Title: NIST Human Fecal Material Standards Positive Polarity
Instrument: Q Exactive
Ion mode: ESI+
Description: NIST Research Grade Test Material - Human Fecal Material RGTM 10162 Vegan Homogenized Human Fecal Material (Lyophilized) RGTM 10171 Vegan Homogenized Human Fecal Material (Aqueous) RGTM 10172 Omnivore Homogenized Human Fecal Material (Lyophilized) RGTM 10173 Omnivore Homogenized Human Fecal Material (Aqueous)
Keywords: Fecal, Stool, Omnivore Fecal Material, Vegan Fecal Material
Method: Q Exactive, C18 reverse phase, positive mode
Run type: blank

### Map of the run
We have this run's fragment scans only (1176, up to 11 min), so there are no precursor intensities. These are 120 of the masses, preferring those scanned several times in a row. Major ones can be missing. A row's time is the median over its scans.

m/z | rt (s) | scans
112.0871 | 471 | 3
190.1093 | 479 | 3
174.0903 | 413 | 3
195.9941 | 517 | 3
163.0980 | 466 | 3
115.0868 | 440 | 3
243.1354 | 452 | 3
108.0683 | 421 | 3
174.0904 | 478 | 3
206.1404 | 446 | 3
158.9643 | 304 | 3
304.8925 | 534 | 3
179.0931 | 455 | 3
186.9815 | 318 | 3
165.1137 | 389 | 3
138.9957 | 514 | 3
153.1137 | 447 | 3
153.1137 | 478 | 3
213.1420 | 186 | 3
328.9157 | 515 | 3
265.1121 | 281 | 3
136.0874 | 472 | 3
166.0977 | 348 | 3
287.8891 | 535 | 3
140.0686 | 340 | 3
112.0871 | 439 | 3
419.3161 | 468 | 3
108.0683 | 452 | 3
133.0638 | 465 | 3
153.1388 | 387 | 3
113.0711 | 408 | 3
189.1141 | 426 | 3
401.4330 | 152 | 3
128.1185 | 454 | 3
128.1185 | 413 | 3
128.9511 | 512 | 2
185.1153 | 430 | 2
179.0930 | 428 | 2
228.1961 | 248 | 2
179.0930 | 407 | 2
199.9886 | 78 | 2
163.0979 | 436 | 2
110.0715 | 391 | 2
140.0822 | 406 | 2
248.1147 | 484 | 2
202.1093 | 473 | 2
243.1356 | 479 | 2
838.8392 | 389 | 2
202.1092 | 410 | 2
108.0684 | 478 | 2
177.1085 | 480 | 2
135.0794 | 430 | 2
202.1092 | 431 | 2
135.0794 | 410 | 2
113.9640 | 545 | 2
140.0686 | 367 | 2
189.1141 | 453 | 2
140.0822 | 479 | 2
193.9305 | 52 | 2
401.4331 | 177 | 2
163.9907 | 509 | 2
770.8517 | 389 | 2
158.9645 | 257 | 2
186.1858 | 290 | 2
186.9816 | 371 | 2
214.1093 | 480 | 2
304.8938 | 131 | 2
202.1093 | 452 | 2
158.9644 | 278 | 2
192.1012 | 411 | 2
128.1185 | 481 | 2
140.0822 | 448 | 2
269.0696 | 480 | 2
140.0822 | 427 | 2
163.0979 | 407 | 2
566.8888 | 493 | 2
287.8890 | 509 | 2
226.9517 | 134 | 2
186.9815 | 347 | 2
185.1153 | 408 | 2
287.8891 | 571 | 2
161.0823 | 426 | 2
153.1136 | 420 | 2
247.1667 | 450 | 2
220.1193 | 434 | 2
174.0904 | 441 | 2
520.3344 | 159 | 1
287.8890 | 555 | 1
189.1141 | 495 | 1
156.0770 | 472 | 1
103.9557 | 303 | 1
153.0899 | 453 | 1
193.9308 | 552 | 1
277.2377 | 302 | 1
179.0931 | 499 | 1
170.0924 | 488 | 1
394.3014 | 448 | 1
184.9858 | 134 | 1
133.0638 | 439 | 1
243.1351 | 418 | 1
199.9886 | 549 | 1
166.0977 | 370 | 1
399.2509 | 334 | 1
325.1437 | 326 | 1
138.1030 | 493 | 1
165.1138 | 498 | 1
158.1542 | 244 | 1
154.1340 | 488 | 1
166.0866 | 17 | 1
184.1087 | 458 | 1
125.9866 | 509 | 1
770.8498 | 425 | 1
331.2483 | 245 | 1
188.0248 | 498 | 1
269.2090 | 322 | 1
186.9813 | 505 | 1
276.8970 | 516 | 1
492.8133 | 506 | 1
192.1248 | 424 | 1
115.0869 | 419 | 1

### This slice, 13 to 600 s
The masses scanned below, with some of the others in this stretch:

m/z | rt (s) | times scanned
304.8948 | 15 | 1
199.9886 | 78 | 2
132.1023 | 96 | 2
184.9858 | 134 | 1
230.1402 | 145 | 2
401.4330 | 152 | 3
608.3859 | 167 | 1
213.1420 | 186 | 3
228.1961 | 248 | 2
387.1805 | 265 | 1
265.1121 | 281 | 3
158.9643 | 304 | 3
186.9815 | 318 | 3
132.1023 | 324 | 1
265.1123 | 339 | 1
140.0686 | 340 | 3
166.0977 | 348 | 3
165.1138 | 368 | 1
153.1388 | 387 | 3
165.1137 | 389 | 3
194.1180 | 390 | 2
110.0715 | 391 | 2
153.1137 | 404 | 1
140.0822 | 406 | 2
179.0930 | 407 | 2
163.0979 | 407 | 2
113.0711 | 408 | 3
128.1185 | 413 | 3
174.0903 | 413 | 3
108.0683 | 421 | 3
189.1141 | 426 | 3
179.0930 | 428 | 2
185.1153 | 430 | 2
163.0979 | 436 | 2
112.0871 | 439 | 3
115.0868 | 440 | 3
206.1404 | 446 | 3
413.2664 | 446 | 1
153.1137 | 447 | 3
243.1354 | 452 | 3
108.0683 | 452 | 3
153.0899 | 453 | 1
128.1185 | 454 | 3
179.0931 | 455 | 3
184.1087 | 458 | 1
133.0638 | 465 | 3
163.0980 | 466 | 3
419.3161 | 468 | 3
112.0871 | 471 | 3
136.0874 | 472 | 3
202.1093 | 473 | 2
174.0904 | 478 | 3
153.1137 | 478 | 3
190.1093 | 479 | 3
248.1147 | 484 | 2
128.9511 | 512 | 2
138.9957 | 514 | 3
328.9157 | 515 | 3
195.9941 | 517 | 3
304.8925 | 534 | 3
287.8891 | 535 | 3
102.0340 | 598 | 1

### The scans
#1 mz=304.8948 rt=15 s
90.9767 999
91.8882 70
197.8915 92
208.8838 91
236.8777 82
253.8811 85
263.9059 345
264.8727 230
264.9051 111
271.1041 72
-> Likely inorganic or metal-containing ion. A better scan would help confirm this. (p = 0.72)

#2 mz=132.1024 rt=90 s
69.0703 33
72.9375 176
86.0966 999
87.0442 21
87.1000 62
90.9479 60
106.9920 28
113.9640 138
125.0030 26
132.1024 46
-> C6H14NO2+; most likely C6H13NO2 as [M+H]+. No structure assigned. (p = 0.99). Likely class: Carboxylic acids and derivatives.
Peak assignments: 86.0966 = C5H12N+ loss of CH2O2; 132.1024 = precursor
Candidates for C6H13NO2 [M+H]+, with the chance of each: Leucine, CC(C)CC(N)C(=O)O 17%; Isoleucine, CCC(C)C(N)C(=O)O 12%; Norleucine, CCCCC(N)C(=O)O 5%; none of these 66%

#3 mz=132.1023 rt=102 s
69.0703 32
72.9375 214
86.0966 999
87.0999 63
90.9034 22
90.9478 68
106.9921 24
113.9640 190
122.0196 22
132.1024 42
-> C6H14NO2+; most likely C6H13NO2 as [M+H]+. No structure assigned. (p = 0.99).
Peak assignments: 86.0966 = C5H12N+ loss of CH2O2; 132.1024 = precursor
Candidates for C6H13NO2 [M+H]+, with the chance of each: Leucine, CC(C)CC(N)C(=O)O 17%; Isoleucine, CCC(C)C(N)C(=O)O 12%; Norleucine, CCCCC(N)C(=O)O 5%; none of these 66%

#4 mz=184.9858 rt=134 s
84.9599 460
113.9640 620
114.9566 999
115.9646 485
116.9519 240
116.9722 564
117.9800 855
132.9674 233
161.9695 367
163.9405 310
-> Likely inorganic or metal-containing ion. (p = 0.80)

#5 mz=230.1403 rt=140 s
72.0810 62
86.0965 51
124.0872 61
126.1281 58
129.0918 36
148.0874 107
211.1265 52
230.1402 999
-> Composition C12H16N5+; not identified further. (p = 0.97).
Peak assignments: 72.0810 = C4H10N+; 86.0965 = C5H12N+; 124.0872 = C6H10N3+; 148.0874 = C8H10N3+ loss of C4H6N2; 230.1402 = precursor

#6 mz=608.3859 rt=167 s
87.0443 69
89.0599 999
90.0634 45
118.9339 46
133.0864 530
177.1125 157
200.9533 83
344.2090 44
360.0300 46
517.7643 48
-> [M+NH4]+ of C26H54O14, probably HO-PEG13-OH, OCCOCCOCCOCCOCCOCCOCCOCCOCCOCCOCCOCCOCCO. A better scan would help confirm this. (p = 0.74).
Peak assignments: 87.0443 = C4H7O2+; 89.0599 = C4H9O2+ from *CCOCCO; 133.0864 = C6H13O3+ from *CCOCCOCCO; 177.1125 = C8H17O4+ from *CCOCCOCCOCCO
Candidates for C26H54O14 [M+NH4]+, with the chance of each: HO-PEG13-OH, OCCOCCOCCOCCOCCOCCOCCOCCOCCOCCOCCOCCOCCO 74%; none of these 26%

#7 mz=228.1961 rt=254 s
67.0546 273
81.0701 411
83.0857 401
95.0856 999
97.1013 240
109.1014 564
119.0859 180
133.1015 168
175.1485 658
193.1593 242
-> Composition C13H26NO2+; not identified further. (p = 1.00). Likely class: Fatty Acyls.
Peak assignments: 67.0546 = C5H7+; 81.0701 = C6H9+; 83.0857 = C6H11+; 95.0856 = C7H11+; 97.1013 = C7H13+; 109.1014 = C8H13+; 119.0859 = C9H11+; 133.1015 = C10H13+; 175.1485 = C13H19+ loss of 2 H2O + NH3; 193.1593 = C13H21O+ loss of H2O + NH3

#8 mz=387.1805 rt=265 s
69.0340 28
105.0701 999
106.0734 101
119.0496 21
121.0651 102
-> Tentatively Cc1ccc(C2OC3COC(c4ccc(C)cc4)OC3C(C(O)CO)O2)cc1 (C22H26O6, [M+H]+). (p = 0.51).
Peak assignments: 105.0701 = C8H9+; 121.0651 = C8H9O+
Candidates for C22H26O6 [M+H]+, with the chance of each: Cc1ccc(C2OC3COC(c4ccc(C)cc4)OC3C(C(O)CO)O2)cc1 51%; Cc1ccc(C2OCC(C3OC(c4ccc(C)cc4)OC3C(O)CO)O2)cc1 5%; Cc1ccc(C2OCC(C(O)C(O)C3COC(c4ccc(C)cc4)O3)O2)cc1 4%; none of these 40%

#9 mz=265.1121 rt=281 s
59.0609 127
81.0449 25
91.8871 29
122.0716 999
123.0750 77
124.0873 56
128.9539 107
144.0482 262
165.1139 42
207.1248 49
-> Composition C12H17N4OS+; not identified further. (p = 1.00). Likely class: Diazines.
Peak assignments: 59.0609 = C2H7N2+; 122.0716 = C6H8N3+; 124.0873 = C6H10N3+; 144.0482 = C6H10NOS+; 165.1139 = C8H13N4+ loss of C4H4OS; 207.1248 = C10H15N4O+ loss of C2H2S

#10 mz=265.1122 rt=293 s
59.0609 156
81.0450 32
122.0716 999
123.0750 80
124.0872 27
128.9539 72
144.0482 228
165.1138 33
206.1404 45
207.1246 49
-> Composition C12H17N4OS+; not identified further. (p = 1.00). Likely class: Diazines.
Peak assignments: 59.0609 = C2H7N2+; 122.0716 = C6H8N3+; 144.0482 = C6H10NOS+; 207.1246 = C10H15N4O+ loss of C2H2S

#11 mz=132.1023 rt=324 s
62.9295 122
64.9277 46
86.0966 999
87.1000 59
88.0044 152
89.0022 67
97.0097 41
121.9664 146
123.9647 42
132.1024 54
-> C6H14NO2+; most likely C6H13NO2 as [M+H]+. No structure assigned. (p = 0.97).
Peak assignments: 86.0966 = C5H12N+ loss of CH2O2; 132.1024 = precursor
Candidates for C6H13NO2 [M+H]+, with the chance of each: Leucine, CC(C)CC(N)C(=O)O 39%; Isoleucine, CCC(C)C(N)C(=O)O 13%; none of these 48%

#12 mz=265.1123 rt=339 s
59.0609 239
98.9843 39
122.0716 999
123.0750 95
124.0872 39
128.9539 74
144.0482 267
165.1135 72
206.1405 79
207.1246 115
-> Composition C12H17N4OS+; not identified further. (p = 1.00).
Peak assignments: 59.0609 = C2H7N2+; 122.0716 = C6H8N3+; 144.0482 = C6H10NOS+; 165.1135 = C8H13N4+ loss of C4H4OS; 207.1246 = C10H15N4O+ loss of C2H2S

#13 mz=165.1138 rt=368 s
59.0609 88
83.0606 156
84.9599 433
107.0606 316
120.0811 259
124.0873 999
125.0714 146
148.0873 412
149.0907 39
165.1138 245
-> Composition C8H13N4+; not identified further. (p = 1.00).
Peak assignments: 59.0609 = C2H7N2+; 83.0606 = C4H7N2+ loss of C4H6N2; 107.0606 = C6H7N2+ loss of C2H6N2; 124.0873 = C6H10N3+ loss of C2H3N; 148.0873 = C8H10N3+ loss of NH3; 165.1138 = precursor

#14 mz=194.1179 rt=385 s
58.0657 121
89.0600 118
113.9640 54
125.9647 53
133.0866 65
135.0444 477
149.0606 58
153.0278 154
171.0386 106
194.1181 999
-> C11H16NO2+; most likely C11H15NO2 as [M+H]+. No structure assigned. (p = 0.95).
Peak assignments: 58.0657 = C3H8N+; 135.0444 = C8H7O2+ loss of C3H9N; 149.0606 = C9H9O2+ loss of C2H7N; 194.1181 = precursor
Candidates for C11H15NO2 [M+H]+, with the chance of each: 1,3-Benzodioxolylbutanamine, CCC(N)Cc1ccc2c(c1)OCO2 6%; CNC(C)Cc1cccc(C(=O)O)c1 (in silico) 4%; none of these 90%

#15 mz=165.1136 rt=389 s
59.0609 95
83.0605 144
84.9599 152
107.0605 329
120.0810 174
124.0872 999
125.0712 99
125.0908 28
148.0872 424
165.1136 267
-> Composition C8H13N4+; not identified further. (p = 1.00).
Peak assignments: 59.0609 = C2H7N2+; 83.0605 = C4H7N2+ loss of C4H6N2; 107.0605 = C6H7N2+ loss of C2H6N2; 124.0872 = C6H10N3+ loss of C2H3N; 148.0872 = C8H10N3+ loss of NH3; 165.1136 = precursor

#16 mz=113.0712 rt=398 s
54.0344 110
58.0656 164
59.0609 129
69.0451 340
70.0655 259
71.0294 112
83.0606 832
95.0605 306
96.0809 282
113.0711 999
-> C5H9N2O+; most likely C5H8N2O as [M+H]+. No structure assigned. (p = 0.86).
Peak assignments: 54.0344 = C3H4N+ loss of C2H5NO; 58.0656 = C3H8N+ loss of C2HNO; 59.0609 = C2H7N2+ loss of C3H2O; 69.0451 = C3H5N2+ loss of C2H4O; 70.0655 = C4H8N+ loss of HNCO; 83.0606 = C4H7N2+ loss of CH2O; 95.0605 = C5H7N2+ loss of H2O; 113.0711 = precursor

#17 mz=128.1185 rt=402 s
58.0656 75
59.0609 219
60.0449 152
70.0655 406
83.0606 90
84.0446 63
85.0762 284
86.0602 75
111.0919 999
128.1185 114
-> Composition C6H14N3+; not identified further. (p = 1.00).
Peak assignments: 58.0656 = C3H8N+ loss of C3H6N2; 59.0609 = C2H7N2+ loss of C4H7N; 70.0655 = C4H8N+ loss of C2H6N2; 83.0606 = C4H7N2+ loss of C2H7N; 85.0762 = C4H9N2+ loss of C2H5N; 111.0919 = C6H11N2+ loss of NH3; 128.1185 = precursor
Candidates for C6H13N3 [M+H]+, with the chance of each: 2-(2-methyl-4,5-dihydroimidazol-1-yl)ethanamine, CC1=NCCN1CCN 10%; none of these 90%

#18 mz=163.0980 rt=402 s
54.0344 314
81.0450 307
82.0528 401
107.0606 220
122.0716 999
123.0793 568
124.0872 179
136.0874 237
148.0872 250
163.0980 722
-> Composition C8H11N4+; not identified further. (p = 1.00).
Peak assignments: 54.0344 = C3H4N+; 81.0450 = C4H5N2+ loss of C4H6N2; 107.0606 = C6H7N2+ loss of C2H4N2; 122.0716 = C6H8N3+ loss of C2H3N; 123.0793 = C6H9N3+•; 124.0872 = C6H10N3+ loss of C2HN; 136.0874 = C7H10N3+ loss of HCN; 163.0980 = precursor

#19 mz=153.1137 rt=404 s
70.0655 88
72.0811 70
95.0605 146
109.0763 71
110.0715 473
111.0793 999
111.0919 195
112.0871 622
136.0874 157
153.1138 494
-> Composition C7H13N4+; not identified further. (p = 1.00).
Peak assignments: 70.0655 = C4H8N+ loss of C3H5N3; 72.0811 = C4H10N+ loss of C3H3N3; 95.0605 = C5H7N2+ loss of C2H6N2; 109.0763 = C6H9N2+ loss of CH4N2; 110.0715 = C5H8N3+ loss of C2H5N; 111.0919 = C6H11N2+ loss of CH2N2; 112.0871 = C5H10N3+ loss of C2H3N; 136.0874 = C7H10N3+ loss of NH3; 153.1138 = precursor

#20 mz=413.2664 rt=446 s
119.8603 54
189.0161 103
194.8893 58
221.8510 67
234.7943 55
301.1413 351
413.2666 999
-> [M+Na]+ of C24H38O4; a weak lead is Dioctyl Phthalate, CCCCCCCCOC(=O)c1ccccc1C(=O)OCCCCCCCC or something close to it. (p = 0.61).
Peak assignments: 189.0161 = C8H6NaO4+; 301.1413 = C16H22NaO4+; 413.2666 = precursor

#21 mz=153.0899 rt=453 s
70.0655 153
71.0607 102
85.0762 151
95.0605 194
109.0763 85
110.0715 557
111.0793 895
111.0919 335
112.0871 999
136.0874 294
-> Precursor loses C2H2O to 111.0793. Low-mass fragments fit 111.0919 C6H11N2+, 109.0763 C6H9N2+, 95.0605 C5H7N2+, 85.0762 C4H9N2+.

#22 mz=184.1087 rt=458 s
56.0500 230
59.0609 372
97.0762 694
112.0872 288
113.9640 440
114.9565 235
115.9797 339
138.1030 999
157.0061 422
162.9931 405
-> C8H14N3O2+; most likely C8H13N3O2 as [M+H]+. No structure assigned. (p = 0.84).
Peak assignments: 56.0500 = C3H6N+; 59.0609 = C2H7N2+; 97.0762 = C5H9N2+ loss of C3H5NO2; 112.0872 = C5H10N3+ loss of C3H4O2; 138.1030 = C7H12N3+ loss of CH2O2

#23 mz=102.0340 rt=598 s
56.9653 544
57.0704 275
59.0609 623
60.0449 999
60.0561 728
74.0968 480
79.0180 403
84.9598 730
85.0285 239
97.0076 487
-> No confident match or formula.

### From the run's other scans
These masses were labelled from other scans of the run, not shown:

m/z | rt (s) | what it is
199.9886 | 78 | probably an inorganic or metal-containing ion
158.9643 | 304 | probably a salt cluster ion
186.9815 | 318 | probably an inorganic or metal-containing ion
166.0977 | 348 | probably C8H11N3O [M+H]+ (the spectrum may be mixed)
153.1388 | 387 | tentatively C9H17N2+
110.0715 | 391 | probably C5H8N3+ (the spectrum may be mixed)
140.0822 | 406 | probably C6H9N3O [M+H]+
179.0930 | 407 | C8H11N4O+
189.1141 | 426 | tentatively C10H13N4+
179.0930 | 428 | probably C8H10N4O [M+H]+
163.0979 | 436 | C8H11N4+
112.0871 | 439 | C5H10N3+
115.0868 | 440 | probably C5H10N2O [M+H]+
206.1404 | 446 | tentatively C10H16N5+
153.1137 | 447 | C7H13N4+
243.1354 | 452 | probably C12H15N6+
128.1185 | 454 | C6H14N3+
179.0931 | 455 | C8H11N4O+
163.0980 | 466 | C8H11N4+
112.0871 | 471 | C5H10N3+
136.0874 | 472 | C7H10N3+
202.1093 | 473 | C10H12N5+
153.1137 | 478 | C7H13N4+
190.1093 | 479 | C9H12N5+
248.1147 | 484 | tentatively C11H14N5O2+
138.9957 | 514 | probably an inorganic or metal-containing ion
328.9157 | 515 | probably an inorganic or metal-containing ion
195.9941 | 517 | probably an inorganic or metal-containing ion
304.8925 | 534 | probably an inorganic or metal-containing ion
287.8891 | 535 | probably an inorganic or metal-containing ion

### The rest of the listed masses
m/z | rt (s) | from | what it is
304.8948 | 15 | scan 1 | probably an inorganic or metal-containing ion
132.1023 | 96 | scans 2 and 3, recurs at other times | probably C6H13NO2 [M+H]+ (perhaps background, or a peak's tail)
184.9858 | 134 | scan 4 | probably an inorganic or metal-containing ion
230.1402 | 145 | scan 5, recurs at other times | C12H16N5+ (perhaps background, or a peak's tail)
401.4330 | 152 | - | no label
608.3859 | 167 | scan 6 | likely HO-PEG13-OH, C26H54O14 [M+NH4]+, usually a lab contaminant
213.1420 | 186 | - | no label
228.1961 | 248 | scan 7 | C13H26NO2+
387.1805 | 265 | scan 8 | tentatively Cc1ccc(C2OC3COC(c4ccc(C)cc4)OC3C(C(O)CO)O2)cc1, C22H26O6 [M+H]+
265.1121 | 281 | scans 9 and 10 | C12H17N4OS+
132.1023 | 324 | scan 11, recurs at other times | probably C6H13NO2 [M+H]+ (perhaps background, or a peak's tail)
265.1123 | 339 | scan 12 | C12H17N4OS+
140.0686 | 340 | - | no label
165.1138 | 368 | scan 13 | C8H13N4+
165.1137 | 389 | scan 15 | C8H13N4+
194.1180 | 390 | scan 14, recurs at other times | probably C11H15NO2 [M+H]+ (perhaps background, or a peak's tail)
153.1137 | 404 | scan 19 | C7H13N4+
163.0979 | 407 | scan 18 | C8H11N4+
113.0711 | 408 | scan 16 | probably C5H8N2O [M+H]+
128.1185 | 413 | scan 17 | C6H14N3+
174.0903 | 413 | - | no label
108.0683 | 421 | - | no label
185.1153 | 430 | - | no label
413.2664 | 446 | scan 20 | tentatively Dioctyl Phthalate or an isomer, C24H38O4 [M+Na]+, usually a lab contaminant
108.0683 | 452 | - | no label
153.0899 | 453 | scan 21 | no label
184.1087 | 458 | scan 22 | probably C8H13N3O2 [M+H]+
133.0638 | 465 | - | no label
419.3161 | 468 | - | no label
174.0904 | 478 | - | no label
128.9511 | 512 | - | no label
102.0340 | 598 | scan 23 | no label